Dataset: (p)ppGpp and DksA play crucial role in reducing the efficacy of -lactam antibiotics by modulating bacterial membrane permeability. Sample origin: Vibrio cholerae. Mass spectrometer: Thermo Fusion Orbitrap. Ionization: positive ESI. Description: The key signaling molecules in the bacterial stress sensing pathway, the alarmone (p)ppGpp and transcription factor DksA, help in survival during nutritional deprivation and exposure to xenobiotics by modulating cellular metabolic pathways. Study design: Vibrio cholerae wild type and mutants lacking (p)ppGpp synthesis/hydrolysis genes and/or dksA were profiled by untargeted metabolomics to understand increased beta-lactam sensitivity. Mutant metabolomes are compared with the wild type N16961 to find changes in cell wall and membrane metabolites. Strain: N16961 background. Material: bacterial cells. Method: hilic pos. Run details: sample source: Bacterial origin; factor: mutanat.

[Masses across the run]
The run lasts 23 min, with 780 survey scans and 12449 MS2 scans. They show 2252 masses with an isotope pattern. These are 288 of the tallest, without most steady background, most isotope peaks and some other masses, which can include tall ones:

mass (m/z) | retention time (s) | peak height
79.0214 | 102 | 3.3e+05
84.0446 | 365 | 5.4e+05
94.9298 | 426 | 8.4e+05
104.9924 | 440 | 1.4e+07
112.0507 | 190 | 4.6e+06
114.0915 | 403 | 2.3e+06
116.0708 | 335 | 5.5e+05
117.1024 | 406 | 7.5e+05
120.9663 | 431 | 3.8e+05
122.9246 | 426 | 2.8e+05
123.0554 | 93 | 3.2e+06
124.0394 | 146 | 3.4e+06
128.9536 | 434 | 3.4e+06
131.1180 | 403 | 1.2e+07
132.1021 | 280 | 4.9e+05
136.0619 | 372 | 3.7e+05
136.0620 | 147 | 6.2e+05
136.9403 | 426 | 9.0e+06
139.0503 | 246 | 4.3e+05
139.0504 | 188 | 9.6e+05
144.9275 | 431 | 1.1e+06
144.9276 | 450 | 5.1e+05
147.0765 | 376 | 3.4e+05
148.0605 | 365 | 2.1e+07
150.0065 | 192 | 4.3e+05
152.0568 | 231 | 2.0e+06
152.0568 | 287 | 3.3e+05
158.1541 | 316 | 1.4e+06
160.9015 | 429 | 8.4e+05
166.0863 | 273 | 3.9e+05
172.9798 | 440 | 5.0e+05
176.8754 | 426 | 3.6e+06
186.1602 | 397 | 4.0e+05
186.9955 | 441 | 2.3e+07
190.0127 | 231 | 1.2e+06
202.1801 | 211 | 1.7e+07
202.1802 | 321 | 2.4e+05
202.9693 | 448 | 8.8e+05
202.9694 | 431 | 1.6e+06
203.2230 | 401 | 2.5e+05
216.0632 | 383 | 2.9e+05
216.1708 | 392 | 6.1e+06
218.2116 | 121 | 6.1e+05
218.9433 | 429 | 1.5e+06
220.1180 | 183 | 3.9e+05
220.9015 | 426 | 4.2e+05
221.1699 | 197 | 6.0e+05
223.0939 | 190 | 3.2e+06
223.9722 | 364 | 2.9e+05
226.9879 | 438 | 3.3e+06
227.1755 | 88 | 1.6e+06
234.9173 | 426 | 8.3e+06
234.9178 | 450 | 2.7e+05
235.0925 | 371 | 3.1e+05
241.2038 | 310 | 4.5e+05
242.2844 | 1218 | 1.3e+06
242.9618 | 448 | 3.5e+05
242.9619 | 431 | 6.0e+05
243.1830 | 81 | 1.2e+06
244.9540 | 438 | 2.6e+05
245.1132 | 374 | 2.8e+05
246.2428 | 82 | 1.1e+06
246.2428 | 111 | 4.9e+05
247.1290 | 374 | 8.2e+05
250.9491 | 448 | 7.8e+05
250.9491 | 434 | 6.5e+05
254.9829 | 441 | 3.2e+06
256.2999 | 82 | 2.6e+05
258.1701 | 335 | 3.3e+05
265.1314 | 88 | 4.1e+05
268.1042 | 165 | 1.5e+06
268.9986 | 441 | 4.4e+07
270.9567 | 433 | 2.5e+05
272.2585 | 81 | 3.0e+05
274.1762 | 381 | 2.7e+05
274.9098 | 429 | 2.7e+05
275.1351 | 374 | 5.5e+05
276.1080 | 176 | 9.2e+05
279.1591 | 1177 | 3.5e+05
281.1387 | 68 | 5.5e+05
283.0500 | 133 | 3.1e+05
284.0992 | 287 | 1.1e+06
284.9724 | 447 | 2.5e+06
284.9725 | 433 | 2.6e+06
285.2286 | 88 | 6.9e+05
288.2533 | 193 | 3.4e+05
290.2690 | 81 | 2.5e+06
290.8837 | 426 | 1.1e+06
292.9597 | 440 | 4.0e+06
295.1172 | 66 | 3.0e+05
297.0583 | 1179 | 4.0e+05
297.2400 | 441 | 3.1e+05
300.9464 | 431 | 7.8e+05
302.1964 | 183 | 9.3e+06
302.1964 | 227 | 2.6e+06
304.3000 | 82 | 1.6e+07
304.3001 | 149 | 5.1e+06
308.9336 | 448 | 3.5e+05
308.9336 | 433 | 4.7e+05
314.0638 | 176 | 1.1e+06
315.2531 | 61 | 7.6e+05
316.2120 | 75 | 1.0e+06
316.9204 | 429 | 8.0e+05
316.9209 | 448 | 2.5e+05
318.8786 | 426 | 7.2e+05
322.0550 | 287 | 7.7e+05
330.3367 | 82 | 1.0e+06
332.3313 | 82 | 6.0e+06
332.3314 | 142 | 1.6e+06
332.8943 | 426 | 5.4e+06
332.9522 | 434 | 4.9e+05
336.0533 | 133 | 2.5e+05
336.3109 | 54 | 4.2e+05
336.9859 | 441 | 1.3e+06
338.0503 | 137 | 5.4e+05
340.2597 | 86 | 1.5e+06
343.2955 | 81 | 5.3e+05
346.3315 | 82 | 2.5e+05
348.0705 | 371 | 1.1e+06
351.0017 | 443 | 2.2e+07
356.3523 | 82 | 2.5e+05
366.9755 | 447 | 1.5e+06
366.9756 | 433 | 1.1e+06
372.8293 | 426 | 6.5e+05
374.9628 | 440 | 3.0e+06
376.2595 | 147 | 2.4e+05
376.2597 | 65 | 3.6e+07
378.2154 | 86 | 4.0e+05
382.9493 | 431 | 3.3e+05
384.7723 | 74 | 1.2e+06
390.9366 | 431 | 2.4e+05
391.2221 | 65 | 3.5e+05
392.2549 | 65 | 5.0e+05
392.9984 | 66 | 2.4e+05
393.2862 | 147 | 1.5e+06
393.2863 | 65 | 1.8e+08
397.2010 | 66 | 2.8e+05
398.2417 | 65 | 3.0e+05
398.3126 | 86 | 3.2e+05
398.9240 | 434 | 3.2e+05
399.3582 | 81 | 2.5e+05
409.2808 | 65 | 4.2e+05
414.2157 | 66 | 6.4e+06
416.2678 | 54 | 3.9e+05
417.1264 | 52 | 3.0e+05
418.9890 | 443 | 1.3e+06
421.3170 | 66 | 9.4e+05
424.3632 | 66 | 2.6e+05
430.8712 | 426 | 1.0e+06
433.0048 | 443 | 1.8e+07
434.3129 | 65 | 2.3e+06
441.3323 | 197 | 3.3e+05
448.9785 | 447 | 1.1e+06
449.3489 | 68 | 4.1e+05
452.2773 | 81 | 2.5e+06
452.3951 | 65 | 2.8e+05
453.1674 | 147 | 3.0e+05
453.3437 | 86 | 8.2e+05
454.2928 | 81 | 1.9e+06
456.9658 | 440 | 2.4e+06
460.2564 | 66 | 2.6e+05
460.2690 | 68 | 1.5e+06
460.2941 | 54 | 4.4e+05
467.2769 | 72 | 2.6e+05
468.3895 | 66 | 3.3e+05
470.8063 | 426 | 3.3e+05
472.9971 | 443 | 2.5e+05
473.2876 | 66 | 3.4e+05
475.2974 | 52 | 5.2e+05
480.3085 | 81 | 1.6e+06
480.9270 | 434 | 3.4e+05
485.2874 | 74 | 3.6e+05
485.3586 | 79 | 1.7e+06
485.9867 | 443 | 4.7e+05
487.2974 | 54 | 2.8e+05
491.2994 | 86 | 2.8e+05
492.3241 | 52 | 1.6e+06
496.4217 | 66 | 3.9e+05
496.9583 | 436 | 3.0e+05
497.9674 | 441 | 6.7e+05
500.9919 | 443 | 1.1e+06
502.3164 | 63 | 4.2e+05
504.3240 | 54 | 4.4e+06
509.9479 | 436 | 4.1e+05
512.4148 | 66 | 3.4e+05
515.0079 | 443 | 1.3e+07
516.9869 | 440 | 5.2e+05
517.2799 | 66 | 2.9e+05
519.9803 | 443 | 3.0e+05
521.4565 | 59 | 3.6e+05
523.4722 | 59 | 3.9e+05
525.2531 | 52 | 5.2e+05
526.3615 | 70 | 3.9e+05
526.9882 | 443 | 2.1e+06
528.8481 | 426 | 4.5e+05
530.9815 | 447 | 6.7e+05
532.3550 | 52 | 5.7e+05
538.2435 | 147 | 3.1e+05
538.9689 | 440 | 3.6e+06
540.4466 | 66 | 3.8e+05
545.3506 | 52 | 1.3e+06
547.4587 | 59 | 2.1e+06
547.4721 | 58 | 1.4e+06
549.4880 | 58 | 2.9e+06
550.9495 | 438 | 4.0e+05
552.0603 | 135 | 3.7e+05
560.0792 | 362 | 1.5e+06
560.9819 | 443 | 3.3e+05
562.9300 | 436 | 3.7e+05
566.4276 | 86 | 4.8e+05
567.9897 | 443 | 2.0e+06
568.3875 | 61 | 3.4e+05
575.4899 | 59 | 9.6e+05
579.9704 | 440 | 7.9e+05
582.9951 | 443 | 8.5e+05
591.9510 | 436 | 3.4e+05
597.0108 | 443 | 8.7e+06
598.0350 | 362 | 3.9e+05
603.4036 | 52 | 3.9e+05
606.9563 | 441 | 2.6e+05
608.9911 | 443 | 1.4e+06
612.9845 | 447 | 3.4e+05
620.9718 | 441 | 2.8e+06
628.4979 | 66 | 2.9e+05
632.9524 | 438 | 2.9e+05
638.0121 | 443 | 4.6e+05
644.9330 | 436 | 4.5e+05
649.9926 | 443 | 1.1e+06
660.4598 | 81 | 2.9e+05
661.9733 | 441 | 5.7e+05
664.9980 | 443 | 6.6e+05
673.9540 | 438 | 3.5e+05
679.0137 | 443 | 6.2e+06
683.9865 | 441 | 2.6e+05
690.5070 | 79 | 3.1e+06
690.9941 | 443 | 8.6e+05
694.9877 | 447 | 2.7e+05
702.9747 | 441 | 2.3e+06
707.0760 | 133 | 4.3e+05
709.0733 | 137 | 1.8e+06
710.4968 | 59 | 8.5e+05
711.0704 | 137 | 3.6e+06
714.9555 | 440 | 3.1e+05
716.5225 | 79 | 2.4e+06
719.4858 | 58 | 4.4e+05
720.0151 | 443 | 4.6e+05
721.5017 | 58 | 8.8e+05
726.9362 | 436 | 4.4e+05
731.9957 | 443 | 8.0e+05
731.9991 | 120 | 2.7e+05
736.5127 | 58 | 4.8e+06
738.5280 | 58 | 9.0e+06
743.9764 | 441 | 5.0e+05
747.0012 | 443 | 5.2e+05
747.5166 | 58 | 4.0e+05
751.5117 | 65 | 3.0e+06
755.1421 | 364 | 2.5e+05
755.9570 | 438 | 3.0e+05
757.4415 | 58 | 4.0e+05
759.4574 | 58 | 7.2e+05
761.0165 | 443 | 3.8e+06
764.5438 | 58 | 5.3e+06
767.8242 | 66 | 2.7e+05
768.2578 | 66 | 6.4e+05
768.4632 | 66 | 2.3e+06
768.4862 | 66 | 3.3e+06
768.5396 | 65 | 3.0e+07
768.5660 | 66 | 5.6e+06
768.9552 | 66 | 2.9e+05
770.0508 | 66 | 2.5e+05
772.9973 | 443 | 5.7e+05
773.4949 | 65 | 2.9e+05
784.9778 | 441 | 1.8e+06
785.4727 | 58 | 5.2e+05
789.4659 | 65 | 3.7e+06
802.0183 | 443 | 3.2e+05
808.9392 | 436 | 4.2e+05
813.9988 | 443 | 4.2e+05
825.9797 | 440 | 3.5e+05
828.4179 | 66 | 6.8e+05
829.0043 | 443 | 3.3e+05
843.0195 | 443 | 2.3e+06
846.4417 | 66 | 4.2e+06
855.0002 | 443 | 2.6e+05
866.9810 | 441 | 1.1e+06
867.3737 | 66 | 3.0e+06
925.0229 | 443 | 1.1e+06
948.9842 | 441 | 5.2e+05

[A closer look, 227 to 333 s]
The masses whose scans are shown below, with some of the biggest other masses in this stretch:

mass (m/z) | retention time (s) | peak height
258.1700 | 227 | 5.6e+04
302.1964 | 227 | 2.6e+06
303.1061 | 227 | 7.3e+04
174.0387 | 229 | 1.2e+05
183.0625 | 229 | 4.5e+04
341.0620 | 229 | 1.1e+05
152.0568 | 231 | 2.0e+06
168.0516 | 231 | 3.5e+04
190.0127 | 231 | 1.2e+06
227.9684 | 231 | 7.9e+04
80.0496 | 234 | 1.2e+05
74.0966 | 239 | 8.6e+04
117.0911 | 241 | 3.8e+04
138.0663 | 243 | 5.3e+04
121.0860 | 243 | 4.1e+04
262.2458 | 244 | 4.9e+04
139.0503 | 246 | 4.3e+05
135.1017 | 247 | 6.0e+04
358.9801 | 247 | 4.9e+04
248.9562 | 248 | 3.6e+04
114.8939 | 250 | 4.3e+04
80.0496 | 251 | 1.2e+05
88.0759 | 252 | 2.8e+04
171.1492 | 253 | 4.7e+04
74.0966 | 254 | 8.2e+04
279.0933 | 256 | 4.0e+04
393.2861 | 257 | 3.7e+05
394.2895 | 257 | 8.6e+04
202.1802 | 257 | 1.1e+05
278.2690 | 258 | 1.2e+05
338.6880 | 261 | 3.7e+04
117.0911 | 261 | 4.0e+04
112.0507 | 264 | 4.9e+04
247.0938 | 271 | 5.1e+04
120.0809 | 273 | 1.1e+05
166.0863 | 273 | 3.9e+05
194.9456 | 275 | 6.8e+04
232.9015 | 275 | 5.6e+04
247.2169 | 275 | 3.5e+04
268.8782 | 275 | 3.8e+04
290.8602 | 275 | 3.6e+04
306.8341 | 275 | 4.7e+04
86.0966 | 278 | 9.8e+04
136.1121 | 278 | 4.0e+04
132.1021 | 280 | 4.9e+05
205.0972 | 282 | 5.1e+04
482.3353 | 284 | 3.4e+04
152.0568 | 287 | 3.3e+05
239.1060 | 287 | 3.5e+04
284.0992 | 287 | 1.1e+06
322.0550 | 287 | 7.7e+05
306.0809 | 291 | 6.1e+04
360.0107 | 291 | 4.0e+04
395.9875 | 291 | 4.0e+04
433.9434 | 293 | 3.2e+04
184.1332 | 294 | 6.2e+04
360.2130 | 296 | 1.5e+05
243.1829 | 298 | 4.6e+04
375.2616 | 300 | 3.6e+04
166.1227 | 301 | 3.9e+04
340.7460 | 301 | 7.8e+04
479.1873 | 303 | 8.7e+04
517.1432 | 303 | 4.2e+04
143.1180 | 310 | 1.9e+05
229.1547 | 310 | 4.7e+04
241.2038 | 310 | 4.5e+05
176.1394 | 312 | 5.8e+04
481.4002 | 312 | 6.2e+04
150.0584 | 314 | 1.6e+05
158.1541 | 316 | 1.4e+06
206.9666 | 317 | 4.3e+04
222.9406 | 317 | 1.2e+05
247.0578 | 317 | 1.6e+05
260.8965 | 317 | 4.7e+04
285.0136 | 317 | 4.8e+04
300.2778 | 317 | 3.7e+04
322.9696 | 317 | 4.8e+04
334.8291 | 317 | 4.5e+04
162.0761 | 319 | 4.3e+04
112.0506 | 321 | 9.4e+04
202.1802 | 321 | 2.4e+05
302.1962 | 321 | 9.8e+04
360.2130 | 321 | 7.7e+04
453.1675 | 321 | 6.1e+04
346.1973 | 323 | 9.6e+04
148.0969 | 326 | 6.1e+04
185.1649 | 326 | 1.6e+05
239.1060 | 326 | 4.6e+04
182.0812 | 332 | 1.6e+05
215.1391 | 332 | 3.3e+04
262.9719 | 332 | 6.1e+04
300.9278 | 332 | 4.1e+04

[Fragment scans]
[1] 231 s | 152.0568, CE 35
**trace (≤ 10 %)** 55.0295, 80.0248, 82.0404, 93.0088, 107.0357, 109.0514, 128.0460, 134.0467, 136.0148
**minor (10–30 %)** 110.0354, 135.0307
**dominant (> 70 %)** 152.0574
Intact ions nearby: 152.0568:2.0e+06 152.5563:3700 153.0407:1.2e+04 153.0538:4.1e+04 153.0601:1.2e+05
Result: guanine, C5H5N5O, [M+H]+, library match (level 2). SMILES Nc1nc2nc[nH]c2c(=O)[nH]1 No standard was run, so an isomer is possible.
Assigned peaks: 152.0574 C5H6N5O+ precursor; 135.0307 C5H3N4O+ (loss of NH3); 134.0467 C5H4N5+ (loss of H2O); 110.0354 C4H4N3O+ (loss of CH2N2); 109.0514 C4H5N4+ (loss of HNCO)

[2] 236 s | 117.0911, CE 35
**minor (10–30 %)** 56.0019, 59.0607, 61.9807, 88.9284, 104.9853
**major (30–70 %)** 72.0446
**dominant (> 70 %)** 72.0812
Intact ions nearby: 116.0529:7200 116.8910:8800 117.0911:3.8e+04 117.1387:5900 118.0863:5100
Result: Best ion formula, uncertain: C6H13O2+. Possibly formed in the source. Much of the strong signal is not assigned to this ion.

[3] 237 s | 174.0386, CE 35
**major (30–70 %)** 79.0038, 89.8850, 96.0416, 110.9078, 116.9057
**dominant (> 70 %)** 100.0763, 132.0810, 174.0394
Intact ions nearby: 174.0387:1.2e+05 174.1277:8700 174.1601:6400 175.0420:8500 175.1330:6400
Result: Elutes with scan 1, and together they fit one molecule, C5H5N5O, as [M+H]+ there and [M+Na]+ here. So this ion is probably C5H5N5NaO+.

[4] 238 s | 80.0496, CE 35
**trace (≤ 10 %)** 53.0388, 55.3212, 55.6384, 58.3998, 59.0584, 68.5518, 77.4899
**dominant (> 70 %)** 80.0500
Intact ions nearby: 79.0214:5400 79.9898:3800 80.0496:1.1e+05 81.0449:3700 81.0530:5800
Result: Composition C5H6N+; not identified further. This scan alone may not settle the call.

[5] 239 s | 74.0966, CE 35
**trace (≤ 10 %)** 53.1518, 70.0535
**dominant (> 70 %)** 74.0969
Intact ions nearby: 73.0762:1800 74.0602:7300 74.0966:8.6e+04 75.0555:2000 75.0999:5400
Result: Best ion formula, uncertain: C4H12N+. This scan alone may not settle the call.

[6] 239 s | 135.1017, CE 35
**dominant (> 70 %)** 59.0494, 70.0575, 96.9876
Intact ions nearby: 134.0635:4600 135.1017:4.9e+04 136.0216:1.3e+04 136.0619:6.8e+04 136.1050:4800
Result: Likely formula C6H14O3 ([M+H]+, ion C6H15O3+).

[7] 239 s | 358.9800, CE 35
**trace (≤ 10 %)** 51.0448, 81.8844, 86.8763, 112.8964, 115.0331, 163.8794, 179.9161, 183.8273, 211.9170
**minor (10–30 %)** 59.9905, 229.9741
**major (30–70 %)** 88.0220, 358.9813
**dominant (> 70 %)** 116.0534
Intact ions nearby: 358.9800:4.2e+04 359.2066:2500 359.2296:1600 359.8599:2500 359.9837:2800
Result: Reads as aluminium adduct ion (AlC15H8O7S+). (p = 0.62)

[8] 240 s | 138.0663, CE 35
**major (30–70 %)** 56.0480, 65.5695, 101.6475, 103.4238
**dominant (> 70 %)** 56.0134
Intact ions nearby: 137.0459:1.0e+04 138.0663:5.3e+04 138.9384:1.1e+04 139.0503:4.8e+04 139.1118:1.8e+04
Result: Composition C6H8N3O+; not identified further. This scan alone may not settle the call.

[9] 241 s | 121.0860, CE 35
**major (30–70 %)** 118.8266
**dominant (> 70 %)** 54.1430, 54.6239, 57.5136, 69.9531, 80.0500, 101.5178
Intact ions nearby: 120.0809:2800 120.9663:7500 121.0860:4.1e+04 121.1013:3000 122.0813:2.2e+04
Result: Best ion formula, uncertain: C5H13O3+. This scan alone may not settle the call. Much of the strong signal is not assigned to this ion.

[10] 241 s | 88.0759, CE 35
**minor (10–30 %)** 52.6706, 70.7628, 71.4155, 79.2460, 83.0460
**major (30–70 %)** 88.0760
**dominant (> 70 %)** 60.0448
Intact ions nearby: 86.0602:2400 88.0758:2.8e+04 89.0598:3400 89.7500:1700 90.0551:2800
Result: Likely formula C4H9NO ([M+H]+, ion C4H10NO+). This scan alone may not settle the call. (p = 0.78).
Assigned peaks: 88.0760 C4H10NO+ precursor; 60.0448 C2H6NO+ (loss of C2H4)

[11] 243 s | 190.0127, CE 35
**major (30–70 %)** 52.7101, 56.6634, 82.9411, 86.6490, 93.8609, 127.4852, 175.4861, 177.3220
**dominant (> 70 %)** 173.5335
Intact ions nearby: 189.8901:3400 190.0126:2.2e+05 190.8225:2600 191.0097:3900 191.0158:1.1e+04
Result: This mass peaks at the same time as that of scan 1, and the two masses fit one molecule, C5H5N5O, as [M+H]+ there and [M+K]+ here. That would make the ion C5H5KN5O+.

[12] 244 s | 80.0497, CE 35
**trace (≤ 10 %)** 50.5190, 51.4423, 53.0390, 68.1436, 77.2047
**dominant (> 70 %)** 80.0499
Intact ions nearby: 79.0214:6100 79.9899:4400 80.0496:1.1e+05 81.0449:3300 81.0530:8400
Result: Composition C5H6N+; not identified further. This scan alone may not settle the call. (p = 0.98).
Assigned peaks: 80.0499 C5H6N+ precursor; 53.0390 C4H5+ (loss of HCN)

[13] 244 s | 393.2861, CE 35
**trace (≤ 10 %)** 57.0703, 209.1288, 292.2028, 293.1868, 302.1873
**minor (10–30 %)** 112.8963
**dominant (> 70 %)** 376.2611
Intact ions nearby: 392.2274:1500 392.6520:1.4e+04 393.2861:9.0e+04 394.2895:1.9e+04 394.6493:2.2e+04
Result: [M+NH4]+ of C21H33N3O3; a weak lead is CC(C)(C)C(=O)Nc1cc(NC(=O)C(C)(C)C)cc(NC(=O)C(C)(C)C)c1 or something close to it. (p = 0.51). Likely class: Benzene and substituted derivatives.
Candidates for C21H33N3O3 [M+NH4]+, with the chance of each: CC(C)(C)C(=O)Nc1cc(NC(=O)C(C)(C)C)cc(NC(=O)C(C)(C)C)c1 (0.36); none of these (0.64)
Assigned peaks: 376.2611 C21H34N3O3+ (loss of NH3); 293.1868 C16H25N2O3+ (loss of C5H12N2); 292.2028 C16H26N3O2+ (loss of C5H11NO); 57.0703 C4H9+

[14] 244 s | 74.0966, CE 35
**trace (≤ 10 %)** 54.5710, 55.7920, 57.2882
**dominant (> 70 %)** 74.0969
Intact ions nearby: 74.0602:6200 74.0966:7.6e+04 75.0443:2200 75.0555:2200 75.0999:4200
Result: Best ion formula, uncertain: C4H12N+. This scan alone may not settle the call.

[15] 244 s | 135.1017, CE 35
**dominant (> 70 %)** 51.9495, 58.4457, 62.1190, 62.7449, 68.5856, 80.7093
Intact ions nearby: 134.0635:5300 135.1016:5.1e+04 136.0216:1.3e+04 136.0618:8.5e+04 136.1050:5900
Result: Composition C6H15O3+; not identified further. Another ion of the same compound would help confirm this. Much of the strong signal is not assigned to this ion.

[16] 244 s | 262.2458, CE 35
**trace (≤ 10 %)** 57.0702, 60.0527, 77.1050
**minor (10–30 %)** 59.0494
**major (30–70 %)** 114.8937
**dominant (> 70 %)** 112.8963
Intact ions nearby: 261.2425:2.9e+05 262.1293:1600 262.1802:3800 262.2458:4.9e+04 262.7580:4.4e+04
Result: Composition C15H33O3+; not identified further. What was isolated is the M+1 isotope of that ion. The spectrum may be mixed.

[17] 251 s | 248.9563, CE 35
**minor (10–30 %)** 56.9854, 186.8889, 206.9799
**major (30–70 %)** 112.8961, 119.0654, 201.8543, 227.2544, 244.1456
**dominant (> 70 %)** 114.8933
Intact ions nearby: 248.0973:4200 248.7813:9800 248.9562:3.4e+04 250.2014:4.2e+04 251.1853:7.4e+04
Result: Reads as inorganic or metal-containing ion. (p = 0.65)

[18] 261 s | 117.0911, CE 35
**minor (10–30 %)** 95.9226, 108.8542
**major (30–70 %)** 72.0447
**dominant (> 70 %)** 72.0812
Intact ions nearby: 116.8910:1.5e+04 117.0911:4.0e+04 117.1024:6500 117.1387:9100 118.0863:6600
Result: Composition C6H13O2+; not identified further. Possibly formed in the source. Much of the strong signal is not assigned to this ion.

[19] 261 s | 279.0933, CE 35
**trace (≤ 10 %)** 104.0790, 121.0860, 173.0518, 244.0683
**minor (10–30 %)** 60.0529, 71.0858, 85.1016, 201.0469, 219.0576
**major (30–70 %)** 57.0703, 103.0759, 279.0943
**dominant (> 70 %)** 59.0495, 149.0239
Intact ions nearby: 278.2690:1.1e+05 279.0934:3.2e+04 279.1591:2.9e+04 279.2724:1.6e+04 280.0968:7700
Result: Best ion formula, uncertain: C18H16OP+. The spectrum may be mixed.

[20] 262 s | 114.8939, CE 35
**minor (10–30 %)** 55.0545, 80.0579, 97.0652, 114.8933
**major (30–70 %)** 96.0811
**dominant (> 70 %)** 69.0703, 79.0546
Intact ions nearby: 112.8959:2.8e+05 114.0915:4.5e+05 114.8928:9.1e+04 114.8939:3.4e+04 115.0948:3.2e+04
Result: No confident match or formula.

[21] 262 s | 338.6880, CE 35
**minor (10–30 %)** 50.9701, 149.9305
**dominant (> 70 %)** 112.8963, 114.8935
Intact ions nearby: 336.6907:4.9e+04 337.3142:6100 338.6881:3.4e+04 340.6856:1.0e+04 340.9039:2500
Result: Reads as inorganic or metal-containing ion. This scan alone may not settle the call. (p = 0.78)

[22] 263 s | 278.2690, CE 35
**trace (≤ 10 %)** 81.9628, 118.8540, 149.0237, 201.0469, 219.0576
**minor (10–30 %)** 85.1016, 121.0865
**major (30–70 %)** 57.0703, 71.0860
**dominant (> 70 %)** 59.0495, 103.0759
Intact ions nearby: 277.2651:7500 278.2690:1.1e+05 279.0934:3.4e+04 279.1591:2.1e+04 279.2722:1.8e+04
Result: [M+NH4]+ of C15H32O3; a weak lead is 1-[2-(2-methoxyethoxy)ethoxy]decane, CCCCCCCCCCOCCOCCOC or something close to it. (p = 0.52). Likely class: Organooxygen compounds.
Assigned peaks: 121.0865 C5H13O3+ (loss of C10H23N); 103.0759 C5H11O2+; 85.1016 C6H13+; 71.0860 C5H11+; 59.0495 C3H7O+; 57.0703 C4H9+

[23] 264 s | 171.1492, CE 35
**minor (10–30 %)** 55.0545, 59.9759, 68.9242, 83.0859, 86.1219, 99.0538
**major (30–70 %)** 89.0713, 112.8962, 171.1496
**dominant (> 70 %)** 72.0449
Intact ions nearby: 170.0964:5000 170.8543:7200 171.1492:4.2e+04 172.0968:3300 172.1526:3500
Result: [M+H]+ of C9H18N2O; best candidate, uncertain: 3-Cyclohexyl-1,1-dimethylurea, CN(C)C(=O)NC1CCCCC1. (p = 0.58).
Candidates for C9H18N2O [M+H]+, with the chance of each: 3-Cyclohexyl-1,1-dimethylurea, CN(C)C(=O)NC1CCCCC1 (0.58); N,N,4,4,6-pentamethyl-5,6-dihydro-1,3-oxazin-2-amine, CC1CC(C)(C)N=C(N(C)C)O1 (0.05); none of these (0.37)
Assigned peaks: 171.1496 C9H19N2O+ precursor; 89.0713 C3H9N2O+ (loss of C6H10); 83.0859 C6H11+ (loss of C3H8N2O); 72.0449 C3H6NO+ (loss of C6H13N); 55.0545 C4H7+ (loss of C5H12N2O)

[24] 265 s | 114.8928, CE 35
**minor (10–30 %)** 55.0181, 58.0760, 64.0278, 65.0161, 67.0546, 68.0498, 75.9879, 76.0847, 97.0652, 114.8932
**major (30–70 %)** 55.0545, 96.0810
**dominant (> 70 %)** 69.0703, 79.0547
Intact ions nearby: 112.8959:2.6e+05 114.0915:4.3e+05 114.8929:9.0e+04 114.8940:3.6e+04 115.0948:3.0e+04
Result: Not annotated.

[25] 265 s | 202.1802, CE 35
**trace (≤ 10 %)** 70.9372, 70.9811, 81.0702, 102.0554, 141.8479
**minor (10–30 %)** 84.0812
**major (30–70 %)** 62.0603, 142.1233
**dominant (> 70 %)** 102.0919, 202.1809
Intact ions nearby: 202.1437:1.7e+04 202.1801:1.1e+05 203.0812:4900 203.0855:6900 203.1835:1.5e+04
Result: [M+H]+ of C11H23NO2; best candidate, uncertain: 4-Hydroxy-1-(2-hydroxyethyl)-2,2,6,6-tetramethylpiperidine, CC1(C)CC(O)CC(C)(C)N1CCO. (p = 0.50).
Candidates for C11H23NO2 [M+H]+, with the chance of each: 4-Hydroxy-1-(2-hydroxyethyl)-2,2,6,6-tetramethylpiperidine, CC1(C)CC(O)CC(C)(C)N1CCO (0.50); none of these (0.50)
Assigned peaks: 202.1809 C11H24NO2+ precursor; 142.1233 C8H16NO+ (loss of C3H8O); 102.0919 C5H12NO+ (loss of C6H12O); 102.0554 C4H8NO2+ (loss of C7H16); 84.0812 C5H10N+ (loss of C6H14O2); 81.0702 C6H9+; 62.0603 C2H8NO+ (loss of C9H16O)

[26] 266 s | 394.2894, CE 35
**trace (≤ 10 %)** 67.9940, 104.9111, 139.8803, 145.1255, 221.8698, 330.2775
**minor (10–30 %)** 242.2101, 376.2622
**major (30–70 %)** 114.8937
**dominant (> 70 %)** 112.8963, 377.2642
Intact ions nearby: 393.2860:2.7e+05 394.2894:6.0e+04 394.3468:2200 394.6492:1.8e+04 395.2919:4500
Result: Best ion formula, uncertain: C21H37N4O3+. What was isolated is the M+1 isotope of that ion.

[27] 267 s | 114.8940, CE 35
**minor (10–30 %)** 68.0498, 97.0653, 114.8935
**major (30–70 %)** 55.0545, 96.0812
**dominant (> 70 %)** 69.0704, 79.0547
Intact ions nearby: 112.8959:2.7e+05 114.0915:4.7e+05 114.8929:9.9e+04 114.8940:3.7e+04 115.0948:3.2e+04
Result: Unassigned.

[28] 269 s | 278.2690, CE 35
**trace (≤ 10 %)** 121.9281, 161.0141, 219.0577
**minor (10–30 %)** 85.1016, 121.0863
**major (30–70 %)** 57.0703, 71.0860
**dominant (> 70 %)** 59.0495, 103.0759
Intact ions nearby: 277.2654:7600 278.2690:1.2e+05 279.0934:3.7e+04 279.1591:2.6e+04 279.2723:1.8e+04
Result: [M+NH4]+ of C15H32O3; a weak lead is 1-[2-(2-methoxyethoxy)ethoxy]decane, CCCCCCCCCCOCCOCCOC or something close to it. (p = 0.52).
Assigned peaks: 121.0863 C5H13O3+ (loss of C10H23N); 103.0759 C5H11O2+; 85.1016 C6H13+; 71.0860 C5H11+; 59.0495 C3H7O+; 57.0703 C4H9+

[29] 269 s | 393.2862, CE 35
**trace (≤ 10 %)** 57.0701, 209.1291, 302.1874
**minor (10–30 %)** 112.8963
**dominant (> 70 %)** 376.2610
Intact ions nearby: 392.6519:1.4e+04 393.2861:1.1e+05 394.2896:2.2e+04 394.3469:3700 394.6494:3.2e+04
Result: [M+NH4]+ of C21H33N3O3; best candidate, uncertain: CC(C)(C)C(=O)Nc1cc(NC(=O)C(C)(C)C)cc(NC(=O)C(C)(C)C)c1. This scan alone may not settle the call. (p = 0.55).
Candidates for C21H33N3O3 [M+NH4]+, with the chance of each: CC(C)(C)C(=O)Nc1cc(NC(=O)C(C)(C)C)cc(NC(=O)C(C)(C)C)c1 (0.55); none of these (0.45)
Assigned peaks: 376.2610 C21H34N3O3+ (loss of NH3); 57.0701 C4H9+

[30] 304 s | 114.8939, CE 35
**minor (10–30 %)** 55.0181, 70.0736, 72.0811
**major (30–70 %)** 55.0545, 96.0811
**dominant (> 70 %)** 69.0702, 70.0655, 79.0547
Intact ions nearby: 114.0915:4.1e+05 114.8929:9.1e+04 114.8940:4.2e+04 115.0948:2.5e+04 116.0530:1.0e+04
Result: Not annotated.

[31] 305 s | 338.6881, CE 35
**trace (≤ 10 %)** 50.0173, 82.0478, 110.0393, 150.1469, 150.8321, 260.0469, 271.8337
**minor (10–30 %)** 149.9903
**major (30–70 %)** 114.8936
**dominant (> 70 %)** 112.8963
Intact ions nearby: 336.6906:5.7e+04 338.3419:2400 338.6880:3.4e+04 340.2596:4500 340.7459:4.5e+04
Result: Reads as inorganic or metal-containing ion. (p = 0.80)

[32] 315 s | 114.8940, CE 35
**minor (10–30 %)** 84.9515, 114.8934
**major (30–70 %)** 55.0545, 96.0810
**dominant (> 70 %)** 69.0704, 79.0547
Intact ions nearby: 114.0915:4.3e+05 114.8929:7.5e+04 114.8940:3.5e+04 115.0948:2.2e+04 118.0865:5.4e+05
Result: No confident match or formula.

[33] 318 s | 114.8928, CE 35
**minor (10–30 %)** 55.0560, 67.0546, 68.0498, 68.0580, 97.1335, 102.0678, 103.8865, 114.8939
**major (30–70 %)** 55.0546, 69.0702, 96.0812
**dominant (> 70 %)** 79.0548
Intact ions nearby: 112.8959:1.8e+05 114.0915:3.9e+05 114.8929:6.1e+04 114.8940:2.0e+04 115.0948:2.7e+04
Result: Unassigned.

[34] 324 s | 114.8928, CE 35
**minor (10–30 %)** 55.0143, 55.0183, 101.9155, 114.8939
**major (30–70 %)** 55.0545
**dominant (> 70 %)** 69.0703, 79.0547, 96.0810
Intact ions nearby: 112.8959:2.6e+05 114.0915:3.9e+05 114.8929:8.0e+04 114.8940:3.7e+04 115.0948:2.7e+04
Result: No annotation.

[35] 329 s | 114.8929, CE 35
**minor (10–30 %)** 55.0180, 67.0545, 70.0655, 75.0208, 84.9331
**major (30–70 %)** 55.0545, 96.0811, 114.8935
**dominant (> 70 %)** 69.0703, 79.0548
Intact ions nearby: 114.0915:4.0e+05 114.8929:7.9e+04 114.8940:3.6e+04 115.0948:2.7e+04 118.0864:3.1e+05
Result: Unknown.

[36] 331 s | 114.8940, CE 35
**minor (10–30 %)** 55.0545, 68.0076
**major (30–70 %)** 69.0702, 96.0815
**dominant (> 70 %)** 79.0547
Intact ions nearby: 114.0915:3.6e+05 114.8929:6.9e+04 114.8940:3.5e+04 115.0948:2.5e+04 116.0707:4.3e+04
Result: Unknown. The spectrum may be mixed.

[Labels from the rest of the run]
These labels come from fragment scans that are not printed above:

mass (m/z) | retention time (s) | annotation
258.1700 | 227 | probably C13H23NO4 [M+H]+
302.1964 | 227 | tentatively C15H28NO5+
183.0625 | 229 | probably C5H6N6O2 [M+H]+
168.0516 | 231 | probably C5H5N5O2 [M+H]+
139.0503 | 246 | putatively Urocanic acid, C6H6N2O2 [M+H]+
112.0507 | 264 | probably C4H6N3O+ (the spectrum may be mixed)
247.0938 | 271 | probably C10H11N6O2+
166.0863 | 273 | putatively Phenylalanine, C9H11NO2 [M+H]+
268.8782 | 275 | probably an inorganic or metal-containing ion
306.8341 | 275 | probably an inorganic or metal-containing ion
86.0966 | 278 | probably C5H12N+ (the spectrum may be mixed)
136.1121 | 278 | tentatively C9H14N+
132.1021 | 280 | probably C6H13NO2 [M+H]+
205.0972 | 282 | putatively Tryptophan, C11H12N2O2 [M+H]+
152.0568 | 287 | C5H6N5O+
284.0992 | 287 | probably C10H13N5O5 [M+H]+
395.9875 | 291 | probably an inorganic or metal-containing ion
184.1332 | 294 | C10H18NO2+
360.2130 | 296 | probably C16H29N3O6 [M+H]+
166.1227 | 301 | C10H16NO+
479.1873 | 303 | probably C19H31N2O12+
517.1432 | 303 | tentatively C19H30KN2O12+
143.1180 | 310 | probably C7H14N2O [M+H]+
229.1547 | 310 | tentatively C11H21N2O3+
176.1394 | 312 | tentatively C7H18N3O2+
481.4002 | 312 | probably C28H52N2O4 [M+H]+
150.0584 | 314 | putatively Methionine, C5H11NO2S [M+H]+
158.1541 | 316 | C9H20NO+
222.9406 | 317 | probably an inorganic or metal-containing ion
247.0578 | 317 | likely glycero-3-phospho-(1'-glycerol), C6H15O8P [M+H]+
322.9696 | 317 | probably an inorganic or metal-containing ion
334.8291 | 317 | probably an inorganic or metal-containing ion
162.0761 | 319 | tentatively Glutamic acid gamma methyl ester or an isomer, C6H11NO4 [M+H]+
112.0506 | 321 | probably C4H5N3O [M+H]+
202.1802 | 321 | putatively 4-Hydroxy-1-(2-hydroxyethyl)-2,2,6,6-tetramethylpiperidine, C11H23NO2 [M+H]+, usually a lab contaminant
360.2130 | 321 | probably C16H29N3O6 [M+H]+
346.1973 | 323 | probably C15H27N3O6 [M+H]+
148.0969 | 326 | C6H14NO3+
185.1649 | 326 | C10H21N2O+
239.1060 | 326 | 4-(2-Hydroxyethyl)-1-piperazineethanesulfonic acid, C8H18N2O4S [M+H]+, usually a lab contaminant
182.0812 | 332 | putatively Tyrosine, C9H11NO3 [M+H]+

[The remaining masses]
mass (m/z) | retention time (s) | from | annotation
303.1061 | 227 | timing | probably [2M+H]+ of the molecule that gives 152.0568 (putatively guanine)
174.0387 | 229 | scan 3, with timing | probably [M+Na]+ of the molecule that gives 152.0568 (putatively guanine)
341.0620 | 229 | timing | probably [2M+K]+ of the molecule that gives 152.0568 (putatively guanine)
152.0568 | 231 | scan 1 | putatively guanine, C5H5N5O [M+H]+
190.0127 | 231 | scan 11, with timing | probably [M+K]+ of the molecule that gives 152.0568 (putatively guanine)
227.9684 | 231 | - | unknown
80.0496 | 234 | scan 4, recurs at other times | probably C5H6N+ (perhaps background, or a peak's tail)
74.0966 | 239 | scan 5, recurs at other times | tentatively C4H12N+ (perhaps background, or a peak's tail)
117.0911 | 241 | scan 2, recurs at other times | tentatively C6H13O2+ (the spectrum may be mixed) (perhaps background, or a peak's tail)
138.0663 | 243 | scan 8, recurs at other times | probably C6H8N3O+ (perhaps background, or a peak's tail)
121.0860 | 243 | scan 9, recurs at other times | tentatively C5H13O3+ (the spectrum may be mixed) (perhaps background, or a peak's tail)
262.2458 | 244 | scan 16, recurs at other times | perhaps an isotope peak of C15H33O3+ (perhaps background, or a peak's tail)
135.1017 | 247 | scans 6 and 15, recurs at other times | probably C6H14O3 [M+H]+ (perhaps background, or a peak's tail)
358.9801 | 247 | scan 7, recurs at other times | probably an aluminium adduct ion (perhaps background, or a peak's tail)
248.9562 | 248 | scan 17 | probably an inorganic or metal-containing ion
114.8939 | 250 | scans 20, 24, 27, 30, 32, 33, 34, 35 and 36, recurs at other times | unknown (perhaps background, or a peak's tail)
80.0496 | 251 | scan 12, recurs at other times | probably C5H6N+ (perhaps background, or a peak's tail)
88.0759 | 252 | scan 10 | probably C4H9NO [M+H]+
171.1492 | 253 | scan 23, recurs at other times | tentatively 3-Cyclohexyl-1,1-dimethylurea, C9H18N2O [M+H]+ (perhaps background, or a peak's tail)
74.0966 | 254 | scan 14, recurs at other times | tentatively C4H12N+ (perhaps background, or a peak's tail)
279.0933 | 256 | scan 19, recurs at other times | tentatively C18H16OP+ (the spectrum may be mixed) (perhaps background, or a peak's tail)
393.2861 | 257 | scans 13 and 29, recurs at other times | tentatively CC(C)(C)C(=O)Nc1cc(NC(=O)C(C)(C)C)cc(NC(=O)C(C)(C)C)c1 or an isomer, C21H33N3O3 [M+NH4]+, usually a lab contaminant (perhaps background, or a peak's tail)
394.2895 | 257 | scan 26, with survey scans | probably an isotope peak of 393.2861
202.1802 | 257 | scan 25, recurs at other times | tentatively 4-Hydroxy-1-(2-hydroxyethyl)-2,2,6,6-tetramethylpiperidine, C11H23NO2 [M+H]+, usually a lab contaminant (perhaps background, or a peak's tail)
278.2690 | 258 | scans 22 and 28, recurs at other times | tentatively 1-[2-(2-methoxyethoxy)ethoxy]decane or an isomer, C15H32O3 [M+NH4]+, usually a lab contaminant (perhaps background, or a peak's tail)
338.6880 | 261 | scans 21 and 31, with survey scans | probably an isotope peak of 336.6906
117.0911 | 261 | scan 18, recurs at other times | probably C6H13O2+ (the spectrum may be mixed) (perhaps background, or a peak's tail)
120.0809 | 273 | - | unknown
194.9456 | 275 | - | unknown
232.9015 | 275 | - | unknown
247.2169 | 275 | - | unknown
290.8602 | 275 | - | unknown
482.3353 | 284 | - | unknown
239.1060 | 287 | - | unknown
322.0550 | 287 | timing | probably [M+K]+ of the molecule that gives 284.0992 (C10H13N5O5)
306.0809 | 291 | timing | probably [M+Na]+ of the molecule that gives 284.0992 (C10H13N5O5)
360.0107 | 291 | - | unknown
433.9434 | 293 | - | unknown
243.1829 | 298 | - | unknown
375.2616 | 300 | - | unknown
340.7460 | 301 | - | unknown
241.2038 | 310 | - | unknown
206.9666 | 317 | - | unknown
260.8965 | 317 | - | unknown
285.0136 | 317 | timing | probably [M+K]+ of the molecule that gives 247.0578 (likely glycero-3-phospho-(1'-glycerol))
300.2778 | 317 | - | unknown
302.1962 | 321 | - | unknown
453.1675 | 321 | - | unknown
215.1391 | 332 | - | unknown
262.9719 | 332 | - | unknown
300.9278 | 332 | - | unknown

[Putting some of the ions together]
- At 231 s, 5 masses probably come from one molecule, putatively guanine (C5H5N5O): 152.0568 [M+H]+, 174.0387 [M+Na]+, 190.0127 [M+K]+, 303.1061 [2M+H]+ and 341.0620 [2M+K]+.
- At 287 s, 3 masses probably come from one molecule, C10H13N5O5: 284.0992 [M+H]+, 306.0809 [M+Na]+ and 322.0550 [M+K]+.
- At 317 s, 2 masses probably come from one molecule, likely glycero-3-phospho-(1'-glycerol) (C6H15O8P): 247.0578 [M+H]+ and 285.0136 [M+K]+.